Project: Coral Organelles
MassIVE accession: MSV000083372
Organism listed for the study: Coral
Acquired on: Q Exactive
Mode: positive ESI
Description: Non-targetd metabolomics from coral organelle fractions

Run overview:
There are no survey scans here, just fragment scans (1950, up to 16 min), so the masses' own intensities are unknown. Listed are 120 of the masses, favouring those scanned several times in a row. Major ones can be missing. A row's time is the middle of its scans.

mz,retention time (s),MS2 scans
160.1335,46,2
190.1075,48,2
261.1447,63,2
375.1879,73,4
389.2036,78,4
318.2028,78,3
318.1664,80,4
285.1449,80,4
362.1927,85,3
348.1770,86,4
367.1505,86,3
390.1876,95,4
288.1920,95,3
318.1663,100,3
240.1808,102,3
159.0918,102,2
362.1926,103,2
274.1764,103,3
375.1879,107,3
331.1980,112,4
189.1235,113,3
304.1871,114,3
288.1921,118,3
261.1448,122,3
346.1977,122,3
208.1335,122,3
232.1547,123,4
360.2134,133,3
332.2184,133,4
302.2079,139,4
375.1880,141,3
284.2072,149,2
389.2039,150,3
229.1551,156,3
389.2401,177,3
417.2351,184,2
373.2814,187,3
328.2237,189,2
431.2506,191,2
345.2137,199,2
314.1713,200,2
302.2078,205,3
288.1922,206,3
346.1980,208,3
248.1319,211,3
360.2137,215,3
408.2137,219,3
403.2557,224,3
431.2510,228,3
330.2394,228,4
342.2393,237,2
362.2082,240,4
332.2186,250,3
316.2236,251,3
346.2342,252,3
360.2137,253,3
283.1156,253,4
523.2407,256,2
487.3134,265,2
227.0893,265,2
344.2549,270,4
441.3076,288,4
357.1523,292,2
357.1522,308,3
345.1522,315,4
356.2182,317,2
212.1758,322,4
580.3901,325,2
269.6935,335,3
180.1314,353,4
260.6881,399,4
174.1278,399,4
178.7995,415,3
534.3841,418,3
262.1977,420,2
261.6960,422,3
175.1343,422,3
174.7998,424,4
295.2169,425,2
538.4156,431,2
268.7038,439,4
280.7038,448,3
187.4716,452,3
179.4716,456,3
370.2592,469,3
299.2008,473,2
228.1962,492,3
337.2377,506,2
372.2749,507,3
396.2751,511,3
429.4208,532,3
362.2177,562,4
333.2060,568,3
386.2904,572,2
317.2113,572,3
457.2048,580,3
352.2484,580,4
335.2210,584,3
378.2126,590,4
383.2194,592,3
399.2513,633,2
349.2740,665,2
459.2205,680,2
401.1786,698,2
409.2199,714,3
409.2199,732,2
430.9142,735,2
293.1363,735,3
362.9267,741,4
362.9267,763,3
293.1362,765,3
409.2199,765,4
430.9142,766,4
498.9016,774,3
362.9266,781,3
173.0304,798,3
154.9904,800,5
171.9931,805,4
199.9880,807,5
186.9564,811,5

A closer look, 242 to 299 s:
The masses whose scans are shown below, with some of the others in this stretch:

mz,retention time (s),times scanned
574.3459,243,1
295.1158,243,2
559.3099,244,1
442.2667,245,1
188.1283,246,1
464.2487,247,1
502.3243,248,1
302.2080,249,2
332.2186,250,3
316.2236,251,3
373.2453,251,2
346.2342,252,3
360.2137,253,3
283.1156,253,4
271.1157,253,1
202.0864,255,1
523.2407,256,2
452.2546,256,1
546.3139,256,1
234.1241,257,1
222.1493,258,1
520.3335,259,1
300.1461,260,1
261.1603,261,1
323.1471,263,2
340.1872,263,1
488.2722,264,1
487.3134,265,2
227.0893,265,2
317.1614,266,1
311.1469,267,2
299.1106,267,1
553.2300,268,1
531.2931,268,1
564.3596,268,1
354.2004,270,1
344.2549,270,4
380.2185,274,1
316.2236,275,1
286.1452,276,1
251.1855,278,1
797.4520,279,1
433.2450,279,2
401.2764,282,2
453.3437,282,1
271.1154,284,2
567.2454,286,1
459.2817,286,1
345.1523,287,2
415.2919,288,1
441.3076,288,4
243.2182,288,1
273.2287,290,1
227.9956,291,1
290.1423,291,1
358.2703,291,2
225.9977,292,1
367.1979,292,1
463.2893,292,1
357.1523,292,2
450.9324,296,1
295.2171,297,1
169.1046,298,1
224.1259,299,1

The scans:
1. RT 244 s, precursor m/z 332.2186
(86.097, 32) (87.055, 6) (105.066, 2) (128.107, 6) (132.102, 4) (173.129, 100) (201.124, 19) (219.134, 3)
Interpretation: Ion C15H30N3O5+, likely [M+H]+ of C15H29N3O5; structure open. (p = 1.00).
Structure candidates for C15H29N3O5 [M+H]+, most likely first:
- 0.16 Ser-Ile-Ile, CCC(C)C(NC(=O)C(NC(=O)C(N)CO)C(C)CC)C(=O)O
- 0.10 Ser-Ile-Leu, CCC(C)C(NC(=O)C(N)CO)C(=O)NC(CC(C)C)C(=O)O
- 0.04 Ser-Leu-Leu, CC(C)CC(NC(=O)C(CC(C)C)NC(=O)C(N)CO)C(=O)O
- 0.04 Ser-Leu-Ile, CCC(C)C(NC(=O)C(CC(C)C)NC(=O)C(N)CO)C(=O)O
- 0.66 none of these
Peaks:
- 86.097: C5H12N+
- 87.055: C3H7N2O+
- 128.107: C7H14NO+
- 173.129: C8H17N2O2+
- 201.124: C9H17N2O3+

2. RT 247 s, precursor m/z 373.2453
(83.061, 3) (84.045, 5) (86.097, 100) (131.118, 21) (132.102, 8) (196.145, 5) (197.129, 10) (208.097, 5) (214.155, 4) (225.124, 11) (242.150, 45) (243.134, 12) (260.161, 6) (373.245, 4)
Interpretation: [M+H]+ of C17H32N4O5; a weak lead is Gln-Leu-Ile, CCC(C)C(NC(=O)C(CC(C)C)NC(=O)C(N)CCC(N)=O)C(=O)O or something close to it. (p = 0.51).
Peaks:
- 84.045: C4H6NO+
- 86.097: C5H12N+
- 131.118: C6H15N2O+
- 132.102: C6H14NO2+
- 196.145: C10H18N3O+
- 197.129: C10H17N2O2+
- 225.124: C11H17N2O3+
- 242.150: C11H20N3O3+
- 243.134: C11H19N2O4+
- 260.161: C11H22N3O4+
- 373.245: C17H33N4O5+ precursor

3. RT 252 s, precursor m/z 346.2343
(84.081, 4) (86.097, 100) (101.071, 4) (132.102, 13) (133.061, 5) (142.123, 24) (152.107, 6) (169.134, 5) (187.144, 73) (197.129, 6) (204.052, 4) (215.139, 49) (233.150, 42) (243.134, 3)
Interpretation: Ion C16H32N3O5+, likely [M+H]+ of C16H31N3O5; structure open. (p = 0.96).
Structure candidates for C16H31N3O5 [M+H]+, most likely first:
- 0.13 Thr-Ile-Ile, CCC(C)C(NC(=O)C(NC(=O)C(N)C(C)O)C(C)CC)C(=O)O
- 0.07 Thr-Ile-Leu, CCC(C)C(NC(=O)C(N)C(C)O)C(=O)NC(CC(C)C)C(=O)O
- 0.05 Thr-Leu-Ile, CCC(C)C(NC(=O)C(CC(C)C)NC(=O)C(N)C(C)O)C(=O)O
- 0.75 none of these
Peaks:
- 86.097: C5H12N+
- 101.071: C4H9N2O+
- 132.102: C6H14NO2+
- 133.061: C4H9N2O3+
- 142.123: C8H16NO+
- 152.107: C9H14NO+
- 169.134: C9H17N2O+
- 187.144: C9H19N2O2+
- 197.129: C10H17N2O2+
- 215.139: C10H19N2O3+
- 233.150: C10H21N2O4+

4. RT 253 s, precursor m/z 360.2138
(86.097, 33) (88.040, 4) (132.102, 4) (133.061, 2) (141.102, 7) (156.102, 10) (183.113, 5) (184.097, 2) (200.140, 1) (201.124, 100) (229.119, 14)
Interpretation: Ion C16H30N3O6+, likely [M+H]+ of C16H29N3O6; structure open. (p = 1.00).
Structure candidates for C16H29N3O6 [M+H]+, most likely first:
- 0.11 Asp-Ile-Ile, CCC(C)C(NC(=O)C(NC(=O)C(N)CC(=O)O)C(C)CC)C(=O)O
- 0.08 Asp-Leu-Ile, CCC(C)C(NC(=O)C(CC(C)C)NC(=O)C(N)CC(=O)O)C(=O)O
- 0.07 Asp-Leu-Leu, CC(C)CC(NC(=O)C(CC(C)C)NC(=O)C(N)CC(=O)O)C(=O)O
- 0.07 Asp-Ile-Leu, CCC(C)C(NC(=O)C(N)CC(=O)O)C(=O)NC(CC(C)C)C(=O)O
- 0.67 none of these
Peaks:
- 86.097: C5H12N+
- 132.102: C6H14NO2+
- 141.102: C7H13N2O+
- 156.102: C8H14NO2+
- 183.113: C9H15N2O2+
- 201.124: C9H17N2O3+
- 229.119: C10H17N2O4+

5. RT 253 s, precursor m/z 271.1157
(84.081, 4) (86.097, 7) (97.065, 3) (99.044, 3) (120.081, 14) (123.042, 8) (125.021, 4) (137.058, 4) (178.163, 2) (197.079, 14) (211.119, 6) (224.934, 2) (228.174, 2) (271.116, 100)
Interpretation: Small ions: 120.081 C8H10N+, 99.044 C5H7O2+, 97.065 C6H9O+, 86.097 C5H12N+, 84.081 C5H10N+.

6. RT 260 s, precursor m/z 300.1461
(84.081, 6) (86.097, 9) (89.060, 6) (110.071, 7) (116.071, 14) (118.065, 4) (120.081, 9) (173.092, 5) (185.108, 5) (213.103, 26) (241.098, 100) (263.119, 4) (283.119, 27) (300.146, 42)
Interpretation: Ion C15H18N5O2+, likely [M+H]+ of C15H17N5O2; structure open. (p = 0.74).
Structure candidates for C15H17N5O2 [M+H]+, most likely first:
- 0.11 N=C(N)NCCC=c1[nH]c(=O)c(=Cc2ccccc2)[nH]c1=O (in silico)
- 0.05 NC(N)=NCCC=C1NC(=O)N(C=Cc2ccccc2)C1=O
- 0.84 none of these
Peaks:
- 84.081: C5H10N+
- 86.097: C5H12N+
- 110.071: C5H8N3+
- 116.071: C5H10NO2+
- 118.065: C8H8N+
- 120.081: C8H10N+
- 185.108: C12H13N2+
- 213.103: C13H13N2O+ (C2H5N3O lost)
- 241.098: C14H13N2O2+ (CH5N3 lost)
- 283.119: C15H15N4O2+ (NH3 lost)
- 300.146: C15H18N5O2+ precursor

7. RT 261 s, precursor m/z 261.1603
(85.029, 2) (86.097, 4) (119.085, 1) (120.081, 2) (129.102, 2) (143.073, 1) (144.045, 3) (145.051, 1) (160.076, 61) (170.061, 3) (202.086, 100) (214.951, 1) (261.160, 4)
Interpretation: [M]+ of C15H21N2O2; best candidate, uncertain: COC(=O)C(Cc1c[nH]c2ccccc12)[N+](C)(C)C. (p = 0.62).
Structure candidates for C15H21N2O2 [M]+, most likely first:
- 0.62 COC(=O)C(Cc1c[nH]c2ccccc12)[N+](C)(C)C
- 0.38 none of these
Peaks:
- 160.076: C10H10NO+
- 202.086: C12H12NO2+ (C3H9N lost)
- 261.160: C15H21N2O2+ precursor

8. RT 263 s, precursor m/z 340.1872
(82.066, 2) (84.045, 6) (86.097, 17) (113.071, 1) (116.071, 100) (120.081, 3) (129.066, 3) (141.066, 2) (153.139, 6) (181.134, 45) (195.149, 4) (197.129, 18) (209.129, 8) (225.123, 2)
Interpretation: [M+H]+ of C16H25N3O5; a weak lead is CCC(C)C(NC(=O)C1CCC(=O)N1)C(=O)N1CCCC1C(=O)O or something close to it. (p = 0.55).
Peaks:
- 84.045: C4H6NO+
- 86.097: C5H12N+
- 116.071: C5H10NO2+
- 153.139: C9H17N2+
- 181.134: C10H17N2O+
- 197.129: C10H17N2O2+
- 209.129: C11H17N2O2+

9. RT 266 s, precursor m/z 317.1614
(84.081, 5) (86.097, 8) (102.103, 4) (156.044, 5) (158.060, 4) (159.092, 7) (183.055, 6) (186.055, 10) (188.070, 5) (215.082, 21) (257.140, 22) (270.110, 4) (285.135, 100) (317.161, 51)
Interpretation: Tentative formulas, best first: C16H21N4O3+ 0.45. Losses from the precursor: CH4O to 285.135, C2H4O2 to 257.140. Small ions: 159.092 C10H11N2+, 86.097 C5H12N+.

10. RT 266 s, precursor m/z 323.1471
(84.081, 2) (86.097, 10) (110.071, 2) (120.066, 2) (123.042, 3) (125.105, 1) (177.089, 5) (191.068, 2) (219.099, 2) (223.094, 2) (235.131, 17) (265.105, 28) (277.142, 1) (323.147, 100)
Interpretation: Tentative formulas, best first: C13H19N6O4+ 0.29. Losses from the precursor: C6H10O4 to 177.089. Small ions: 120.066 C4H10NO3+, 110.071 C5H8N3+, 86.097 C5H12N+, 84.081 C5H10N+.

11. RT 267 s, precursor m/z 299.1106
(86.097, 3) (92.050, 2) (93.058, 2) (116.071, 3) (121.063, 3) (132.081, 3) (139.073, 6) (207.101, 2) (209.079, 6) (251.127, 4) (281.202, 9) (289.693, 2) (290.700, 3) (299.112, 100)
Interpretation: Small ions: 132.081 C9H10N+, 116.071 C5H10NO2+, 92.050 C6H6N+, 86.097 C5H12N+.

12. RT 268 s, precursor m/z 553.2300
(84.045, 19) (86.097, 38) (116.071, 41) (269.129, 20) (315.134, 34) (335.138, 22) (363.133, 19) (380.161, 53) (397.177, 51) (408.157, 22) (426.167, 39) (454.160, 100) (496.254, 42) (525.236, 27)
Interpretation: Losses from the precursor: CO to 525.236. Small ions: 116.071 C5H10NO2+, 86.097 C5H12N+, 84.045 C4H6NO+.

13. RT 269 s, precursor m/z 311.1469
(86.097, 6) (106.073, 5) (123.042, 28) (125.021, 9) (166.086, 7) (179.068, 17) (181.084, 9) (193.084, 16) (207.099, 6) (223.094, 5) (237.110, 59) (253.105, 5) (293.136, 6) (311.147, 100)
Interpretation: Losses from the precursor: H2O to 293.136. Small ions: 166.086 C9H12NO2+, 86.097 C5H12N+.

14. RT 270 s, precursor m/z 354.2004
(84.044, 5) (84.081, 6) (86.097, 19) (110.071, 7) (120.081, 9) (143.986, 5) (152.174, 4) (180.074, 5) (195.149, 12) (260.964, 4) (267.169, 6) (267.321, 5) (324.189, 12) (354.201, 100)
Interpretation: Ion C15H29N3NaO5+, likely [M+Na]+ of C15H29N3O5; structure open. This ion alone may not settle the call. (p = 0.88).
Peaks:
- 84.044: C4H6NO+
- 84.081: C5H10N+
- 86.097: C5H12N+
- 110.071: C5H8N3+
- 120.081: C8H10N+
- 180.074: C6H11N3NaO2+
- 195.149: C11H19N2O+
- 267.169: C12H24N2NaO3+ (C3H5NO2 lost)
- 324.189: C14H27N3NaO4+ (CH2O lost)
- 354.201: C15H29N3NaO5+ precursor

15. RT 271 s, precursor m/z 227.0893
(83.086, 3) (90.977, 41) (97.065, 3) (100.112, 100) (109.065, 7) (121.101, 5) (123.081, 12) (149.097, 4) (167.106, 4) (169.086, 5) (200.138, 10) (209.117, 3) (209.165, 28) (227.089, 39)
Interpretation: No confident match or formula.

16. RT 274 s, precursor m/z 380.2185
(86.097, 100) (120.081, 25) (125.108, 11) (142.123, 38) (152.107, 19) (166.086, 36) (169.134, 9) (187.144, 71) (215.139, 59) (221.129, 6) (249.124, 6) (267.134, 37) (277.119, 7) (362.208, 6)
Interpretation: [M+H]+ of C19H29N3O5; a weak lead is Ile-Thr-Phe, CCC(C)C(N)C(=O)NC(C(=O)NC(Cc1ccccc1)C(=O)O)C(C)O or something close to it. (p = 0.57).
Peaks:
- 86.097: C5H12N+
- 120.081: C8H10N+
- 125.108: C7H13N2+
- 142.123: C8H16NO+
- 152.107: C9H14NO+
- 166.086: C9H12NO2+
- 169.134: C9H17N2O+
- 187.144: C9H19N2O2+
- 215.139: C10H19N2O3+
- 221.129: C12H17N2O2+
- 249.124: C13H17N2O3+
- 267.134: C13H19N2O4+
- 277.119: C14H17N2O4+
- 362.208: C19H28N3O4+ (H2O lost)

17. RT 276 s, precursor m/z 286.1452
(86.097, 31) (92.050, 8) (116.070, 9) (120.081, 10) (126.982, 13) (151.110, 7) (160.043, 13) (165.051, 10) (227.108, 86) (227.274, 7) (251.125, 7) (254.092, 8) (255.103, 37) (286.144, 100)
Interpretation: Ion C12H25NNaO3S+, likely [M+Na]+ of C12H25NO3S; structure open. This ion alone may not settle the call. (p = 0.81).
Peaks:
- 86.097: C5H12N+
- 92.050: C6H6N+
- 116.070: C5H10NO2+
- 120.081: C8H10N+
- 126.982: C3H4NaO2S+
- 151.110: C8H16NaO+
- 160.043: C6H10NO2S+
- 227.108: C10H20NaO2S+ (C2H5NO lost)
- 255.103: C11H20NaO3S+ (CH5N lost)
- 286.144: C12H25NNaO3S+ precursor

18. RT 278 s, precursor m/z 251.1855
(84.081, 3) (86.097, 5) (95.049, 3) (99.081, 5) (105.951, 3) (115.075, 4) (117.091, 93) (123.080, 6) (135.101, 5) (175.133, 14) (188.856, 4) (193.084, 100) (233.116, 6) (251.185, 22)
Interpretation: Ion C12H27O5+, likely [M+H]+ of C12H26O5; structure open. (p = 0.98).
Structure candidates for C12H26O5 [M+H]+, most likely first:
- 0.45 Tetrapropylene glycol, CC(O)COC(C)COC(C)COC(C)CO
- 0.08 CC(O)COC(C)COCC(C)OCC(C)O
- 0.07 CC(O)COCC(C)OC(C)COCC(C)O
- 0.05 1-[2-[2-(2-hydroxypropoxy)propoxy]propoxy]propan-2-ol, CC(O)COCC(C)OCC(C)OCC(C)O
- 0.03 CC(CO)OC(C)COCC(C)OC(C)CO (in silico)
- 0.32 none of these
Peaks:
- 99.081: C6H11O+
- 115.075: C6H11O2+
- 117.091: C6H13O2+
- 123.080: C8H11O+
- 135.101: C6H15O3+
- 175.133: C9H19O3+ (C3H8O2 lost)
- 251.185: C12H27O5+ precursor

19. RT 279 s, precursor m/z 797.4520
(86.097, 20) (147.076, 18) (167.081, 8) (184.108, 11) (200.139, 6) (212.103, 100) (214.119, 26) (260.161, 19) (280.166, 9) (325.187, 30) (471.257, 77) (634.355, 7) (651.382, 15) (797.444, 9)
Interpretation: Small ions: 167.081 C8H11N2O2+, 147.076 C5H11N2O3+, 86.097 C5H12N+.

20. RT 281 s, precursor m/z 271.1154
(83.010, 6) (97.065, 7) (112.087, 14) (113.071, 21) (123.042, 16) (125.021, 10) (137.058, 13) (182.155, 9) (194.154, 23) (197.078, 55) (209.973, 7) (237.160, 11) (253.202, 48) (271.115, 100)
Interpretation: Tentative composition C11H20NaO6+. A better scan would help confirm this.

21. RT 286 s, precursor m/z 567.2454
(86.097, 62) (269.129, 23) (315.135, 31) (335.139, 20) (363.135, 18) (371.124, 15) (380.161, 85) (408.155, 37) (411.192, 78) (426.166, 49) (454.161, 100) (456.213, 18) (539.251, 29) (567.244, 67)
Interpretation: Ion C29H35N4O8+, likely [M+H]+ of C29H34N4O8; structure open. (p = 0.98).
Peaks:
- 86.097: C5H12N+
- 269.129: C16H17N2O2+
- 315.135: C17H19N2O4+
- 335.139: C20H19N2O3+
- 363.135: C21H19N2O4+
- 371.124: C19H19N2O6+
- 380.161: C21H22N3O4+
- 408.155: C22H22N3O5+
- 411.192: C23H27N2O5+
- 426.166: C22H24N3O6+
- 454.161: C23H24N3O7+
- 456.213: C24H30N3O6+
- 539.251: C28H35N4O7+ (CO lost)
- 567.244: C29H35N4O8+ precursor

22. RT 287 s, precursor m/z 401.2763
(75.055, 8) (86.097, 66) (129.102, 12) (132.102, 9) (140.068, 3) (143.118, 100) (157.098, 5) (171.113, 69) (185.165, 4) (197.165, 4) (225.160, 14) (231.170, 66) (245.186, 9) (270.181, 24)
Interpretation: Ion C19H37N4O5+, likely [M+H]+ of C19H36N4O5; structure open. (p = 0.91).
Peaks:
- 75.055: C2H7N2O+
- 86.097: C5H12N+
- 129.102: C6H13N2O+
- 132.102: C6H14NO2+
- 143.118: C7H15N2O+
- 157.098: C7H13N2O2+
- 171.113: C8H15N2O2+
- 185.165: C10H21N2O+
- 197.165: C11H21N2O+
- 225.160: C12H21N2O2+
- 231.170: C11H23N2O3+
- 245.186: C12H25N2O3+
- 270.181: C13H24N3O3+

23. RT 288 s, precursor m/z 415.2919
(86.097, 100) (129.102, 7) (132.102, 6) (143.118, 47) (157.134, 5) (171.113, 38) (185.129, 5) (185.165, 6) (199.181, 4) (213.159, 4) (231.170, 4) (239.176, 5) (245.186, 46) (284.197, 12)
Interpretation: Ion C20H39N4O5+, likely [M+H]+ of C20H38N4O5; structure open. (p = 0.96).
Peaks:
- 86.097: C5H12N+
- 129.102: C6H13N2O+
- 132.102: C6H14NO2+
- 143.118: C7H15N2O+
- 157.134: C8H17N2O+
- 171.113: C8H15N2O2+
- 185.129: C9H17N2O2+
- 185.165: C10H21N2O+
- 213.159: C11H21N2O2+
- 239.176: C13H23N2O2+
- 245.186: C12H25N2O3+
- 284.197: C14H26N3O3+

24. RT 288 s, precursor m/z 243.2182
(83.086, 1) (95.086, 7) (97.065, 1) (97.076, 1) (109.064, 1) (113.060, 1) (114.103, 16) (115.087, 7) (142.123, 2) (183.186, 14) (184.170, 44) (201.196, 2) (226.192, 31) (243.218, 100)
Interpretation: Ion C12H27N4O+, likely [M+H]+ of C12H26N4O; structure open. (p = 0.99).
Peaks:
- 95.086: C7H11+
- 114.103: C5H12N3+
- 115.087: C5H11N2O+
- 142.123: C8H16NO+
- 183.186: C11H23N2+ (CH4N2O lost)
- 184.170: C11H22NO+ (CH5N3 lost)
- 201.196: C11H25N2O+ (CH2N2 lost)
- 226.192: C12H24N3O+ (NH3 lost)
- 243.218: C12H27N4O+ precursor

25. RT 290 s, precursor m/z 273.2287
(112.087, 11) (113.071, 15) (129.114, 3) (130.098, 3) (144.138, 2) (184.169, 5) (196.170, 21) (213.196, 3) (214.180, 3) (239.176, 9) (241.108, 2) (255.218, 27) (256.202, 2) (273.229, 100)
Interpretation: The ion is C13H29N4O2+. (p = 0.99).
Peaks:
- 112.087: C5H10N3+
- 113.071: C5H9N2O+
- 129.114: C5H13N4+
- 130.098: C5H12N3O+
- 144.138: C8H18NO+
- 184.169: C11H22NO+ (C2H7N3O lost)
- 196.170: C12H22NO+ (CH7N3O lost)
- 213.196: C12H25N2O+ (CH4N2O lost)
- 214.180: C12H24NO2+ (CH5N3 lost)
- 255.218: C13H27N4O+ (H2O lost)
- 256.202: C13H26N3O2+ (NH3 lost)
- 273.229: C13H29N4O2+ precursor

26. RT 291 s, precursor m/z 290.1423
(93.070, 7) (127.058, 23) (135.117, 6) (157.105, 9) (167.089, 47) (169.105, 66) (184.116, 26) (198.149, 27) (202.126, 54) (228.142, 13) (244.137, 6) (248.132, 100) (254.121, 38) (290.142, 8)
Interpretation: Ion C13H24NO4S+, likely [M+H]+ of C13H23NO4S; structure open. (p = 0.82).
Peaks:
- 93.070: C7H9+
- 127.058: C7H11S+
- 135.117: C10H15+
- 157.105: C9H17S+
- 167.089: C10H15S+
- 169.105: C10H17S+
- 184.116: C10H18NS+
- 198.149: C11H20NO2+ (C2H4O2S lost)
- 202.126: C10H20NOS+ (C3H4O3 lost)
- 228.142: C12H22NOS+ (CH2O3 lost)
- 244.137: C12H22NO2S+ (CH2O2 lost)
- 248.132: C11H22NO3S+ (C2H2O lost)
- 254.121: C13H20NO2S+ (2 H2O lost)
- 290.142: C13H24NO4S+ precursor

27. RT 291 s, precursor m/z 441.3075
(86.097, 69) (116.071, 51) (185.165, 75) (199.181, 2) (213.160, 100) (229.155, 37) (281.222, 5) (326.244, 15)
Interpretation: Ion C22H41N4O5+, likely [M+H]+ of C22H40N4O5; structure open. (p = 0.99).
Peaks:
- 86.097: C5H12N+
- 116.071: C5H10NO2+
- 185.165: C10H21N2O+
- 213.160: C11H21N2O2+
- 229.155: C11H21N2O3+
- 281.222: C16H29N2O2+
- 326.244: C17H32N3O3+

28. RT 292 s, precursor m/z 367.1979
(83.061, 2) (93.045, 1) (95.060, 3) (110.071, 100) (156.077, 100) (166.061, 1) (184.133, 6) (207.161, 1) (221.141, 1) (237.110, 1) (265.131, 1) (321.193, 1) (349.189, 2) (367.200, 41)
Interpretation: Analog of FA 8:1 amide of histidine; mass difference +87.0320, +C3H5NO2. So [M+H]+ of C17H26N4O5. The scaffold is a hypothesis.
Peaks:
- 83.061: C4H7N2+
- 93.045: C5H5N2+
- 95.060: C5H7N2+
- 110.071: C5H8N3+
- 156.077: C6H10N3O2+
- 184.133: C10H18NO2+
- 321.193: C16H25N4O3+ (CH2O2 lost)
- 367.200: C17H27N4O5+ precursor

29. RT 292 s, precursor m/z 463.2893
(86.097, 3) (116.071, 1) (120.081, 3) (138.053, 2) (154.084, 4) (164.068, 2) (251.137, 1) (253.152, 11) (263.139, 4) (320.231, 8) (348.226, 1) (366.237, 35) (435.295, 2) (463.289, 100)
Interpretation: Elutes with scan 27, and together they fit one molecule, C22H40N4O5, as [M+H]+ there and [M+Na]+ here. The ion is then C22H40N4NaO5+.
Peaks:
- 86.097: C5H12N+
- 120.081: C8H10N+
- 138.053: C5H9NNaO2+
- 154.084: C6H13NNaO2+
- 164.068: C7H11NNaO2+
- 253.152: C11H22N2NaO3+
- 263.139: C14H19N2O3+
- 320.231: C16H31N3NaO2+
- 366.237: C17H33N3NaO4+ (C5H7NO lost)
- 435.295: C21H40N4NaO4+ (CO lost)
- 463.289: C22H40N4NaO5+ precursor

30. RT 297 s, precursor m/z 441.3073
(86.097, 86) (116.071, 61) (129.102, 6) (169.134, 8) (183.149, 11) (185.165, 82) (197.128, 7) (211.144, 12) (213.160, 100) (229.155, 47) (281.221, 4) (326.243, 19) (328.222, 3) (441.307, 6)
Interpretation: Ion C22H41N4O5+, likely [M+H]+ of C22H40N4O5; structure open. (p = 0.98).
Peaks:
- 86.097: C5H12N+
- 116.071: C5H10NO2+
- 129.102: C6H13N2O+
- 169.134: C9H17N2O+
- 183.149: C10H19N2O+
- 185.165: C10H21N2O+
- 197.128: C10H17N2O2+
- 211.144: C11H19N2O2+
- 213.160: C11H21N2O2+
- 229.155: C11H21N2O3+
- 441.307: C22H41N4O5+ precursor

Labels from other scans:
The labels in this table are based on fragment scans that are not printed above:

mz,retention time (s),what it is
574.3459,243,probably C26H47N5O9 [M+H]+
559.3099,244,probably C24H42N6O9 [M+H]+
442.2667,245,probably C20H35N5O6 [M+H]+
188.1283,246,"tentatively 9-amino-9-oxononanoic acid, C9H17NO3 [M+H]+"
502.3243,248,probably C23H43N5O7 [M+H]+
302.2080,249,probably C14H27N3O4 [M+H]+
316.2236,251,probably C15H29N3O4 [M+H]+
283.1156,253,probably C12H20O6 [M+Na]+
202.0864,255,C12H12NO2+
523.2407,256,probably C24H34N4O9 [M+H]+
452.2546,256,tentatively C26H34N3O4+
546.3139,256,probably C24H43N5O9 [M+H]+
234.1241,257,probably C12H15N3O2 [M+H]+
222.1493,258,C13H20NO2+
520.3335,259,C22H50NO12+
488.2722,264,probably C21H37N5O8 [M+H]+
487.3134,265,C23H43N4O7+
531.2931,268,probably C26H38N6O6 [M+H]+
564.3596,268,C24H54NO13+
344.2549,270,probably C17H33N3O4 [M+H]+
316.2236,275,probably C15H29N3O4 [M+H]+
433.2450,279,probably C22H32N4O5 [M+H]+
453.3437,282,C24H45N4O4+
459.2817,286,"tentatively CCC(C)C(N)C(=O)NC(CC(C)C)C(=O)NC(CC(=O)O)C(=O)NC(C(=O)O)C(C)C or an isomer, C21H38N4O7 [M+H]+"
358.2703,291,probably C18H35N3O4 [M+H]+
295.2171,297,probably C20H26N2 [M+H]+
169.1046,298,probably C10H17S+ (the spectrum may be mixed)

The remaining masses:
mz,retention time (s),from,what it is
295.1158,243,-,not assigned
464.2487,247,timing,probably [M+Na]+ of the molecule that gives 442.2667 (C20H35N5O6)
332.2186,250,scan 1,probably C15H29N3O5 [M+H]+
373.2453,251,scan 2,"tentatively Gln-Leu-Ile or an isomer, C17H32N4O5 [M+H]+"
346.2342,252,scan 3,probably C16H31N3O5 [M+H]+
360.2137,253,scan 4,probably C16H29N3O6 [M+H]+
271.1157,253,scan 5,not assigned
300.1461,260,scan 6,probably C15H17N5O2 [M+H]+
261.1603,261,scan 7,"tentatively COC(=O)C(Cc1c[nH]c2ccccc12)[N+](C)(C)C, C15H21N2O2 [M]+"
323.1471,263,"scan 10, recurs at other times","not assigned (perhaps background, or a peak's tail)"
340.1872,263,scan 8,"tentatively CCC(C)C(NC(=O)C1CCC(=O)N1)C(=O)N1CCCC1C(=O)O or an isomer, C16H25N3O5 [M+H]+"
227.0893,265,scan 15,not assigned
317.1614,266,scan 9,not assigned
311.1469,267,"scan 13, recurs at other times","not assigned (perhaps background, or a peak's tail)"
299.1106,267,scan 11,not assigned
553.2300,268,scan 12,not assigned
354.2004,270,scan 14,probably C15H29N3O5 [M+Na]+
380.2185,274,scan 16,"tentatively Ile-Thr-Phe or an isomer, C19H29N3O5 [M+H]+"
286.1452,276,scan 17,probably C12H25NO3S [M+Na]+
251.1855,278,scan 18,probably C12H26O5 [M+H]+
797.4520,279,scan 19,not assigned
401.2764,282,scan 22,probably C19H36N4O5 [M+H]+
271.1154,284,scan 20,tentatively C11H20NaO6+
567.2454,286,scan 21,probably C29H34N4O8 [M+H]+
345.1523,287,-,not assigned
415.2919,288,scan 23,probably C20H38N4O5 [M+H]+
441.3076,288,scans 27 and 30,probably C22H40N4O5 [M+H]+
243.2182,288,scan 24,probably C12H26N4O [M+H]+
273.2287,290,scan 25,C13H29N4O2+
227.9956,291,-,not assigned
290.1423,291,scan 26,probably C13H23NO4S [M+H]+
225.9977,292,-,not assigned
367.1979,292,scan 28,probably C17H26N4O5 [M+H]+
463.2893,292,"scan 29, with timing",probably [M+Na]+ of the molecule that gives 441.3076 (C22H40N4O5)
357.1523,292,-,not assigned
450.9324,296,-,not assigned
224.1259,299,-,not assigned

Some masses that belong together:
- At 245 s, 2 masses probably come from one molecule, C20H35N5O6: 442.2667 [M+H]+ and 464.2487 [M+Na]+.
- At 288 s, 2 masses probably come from one molecule, C22H40N4O5: 441.3076 [M+H]+ and 463.2893 [M+Na]+.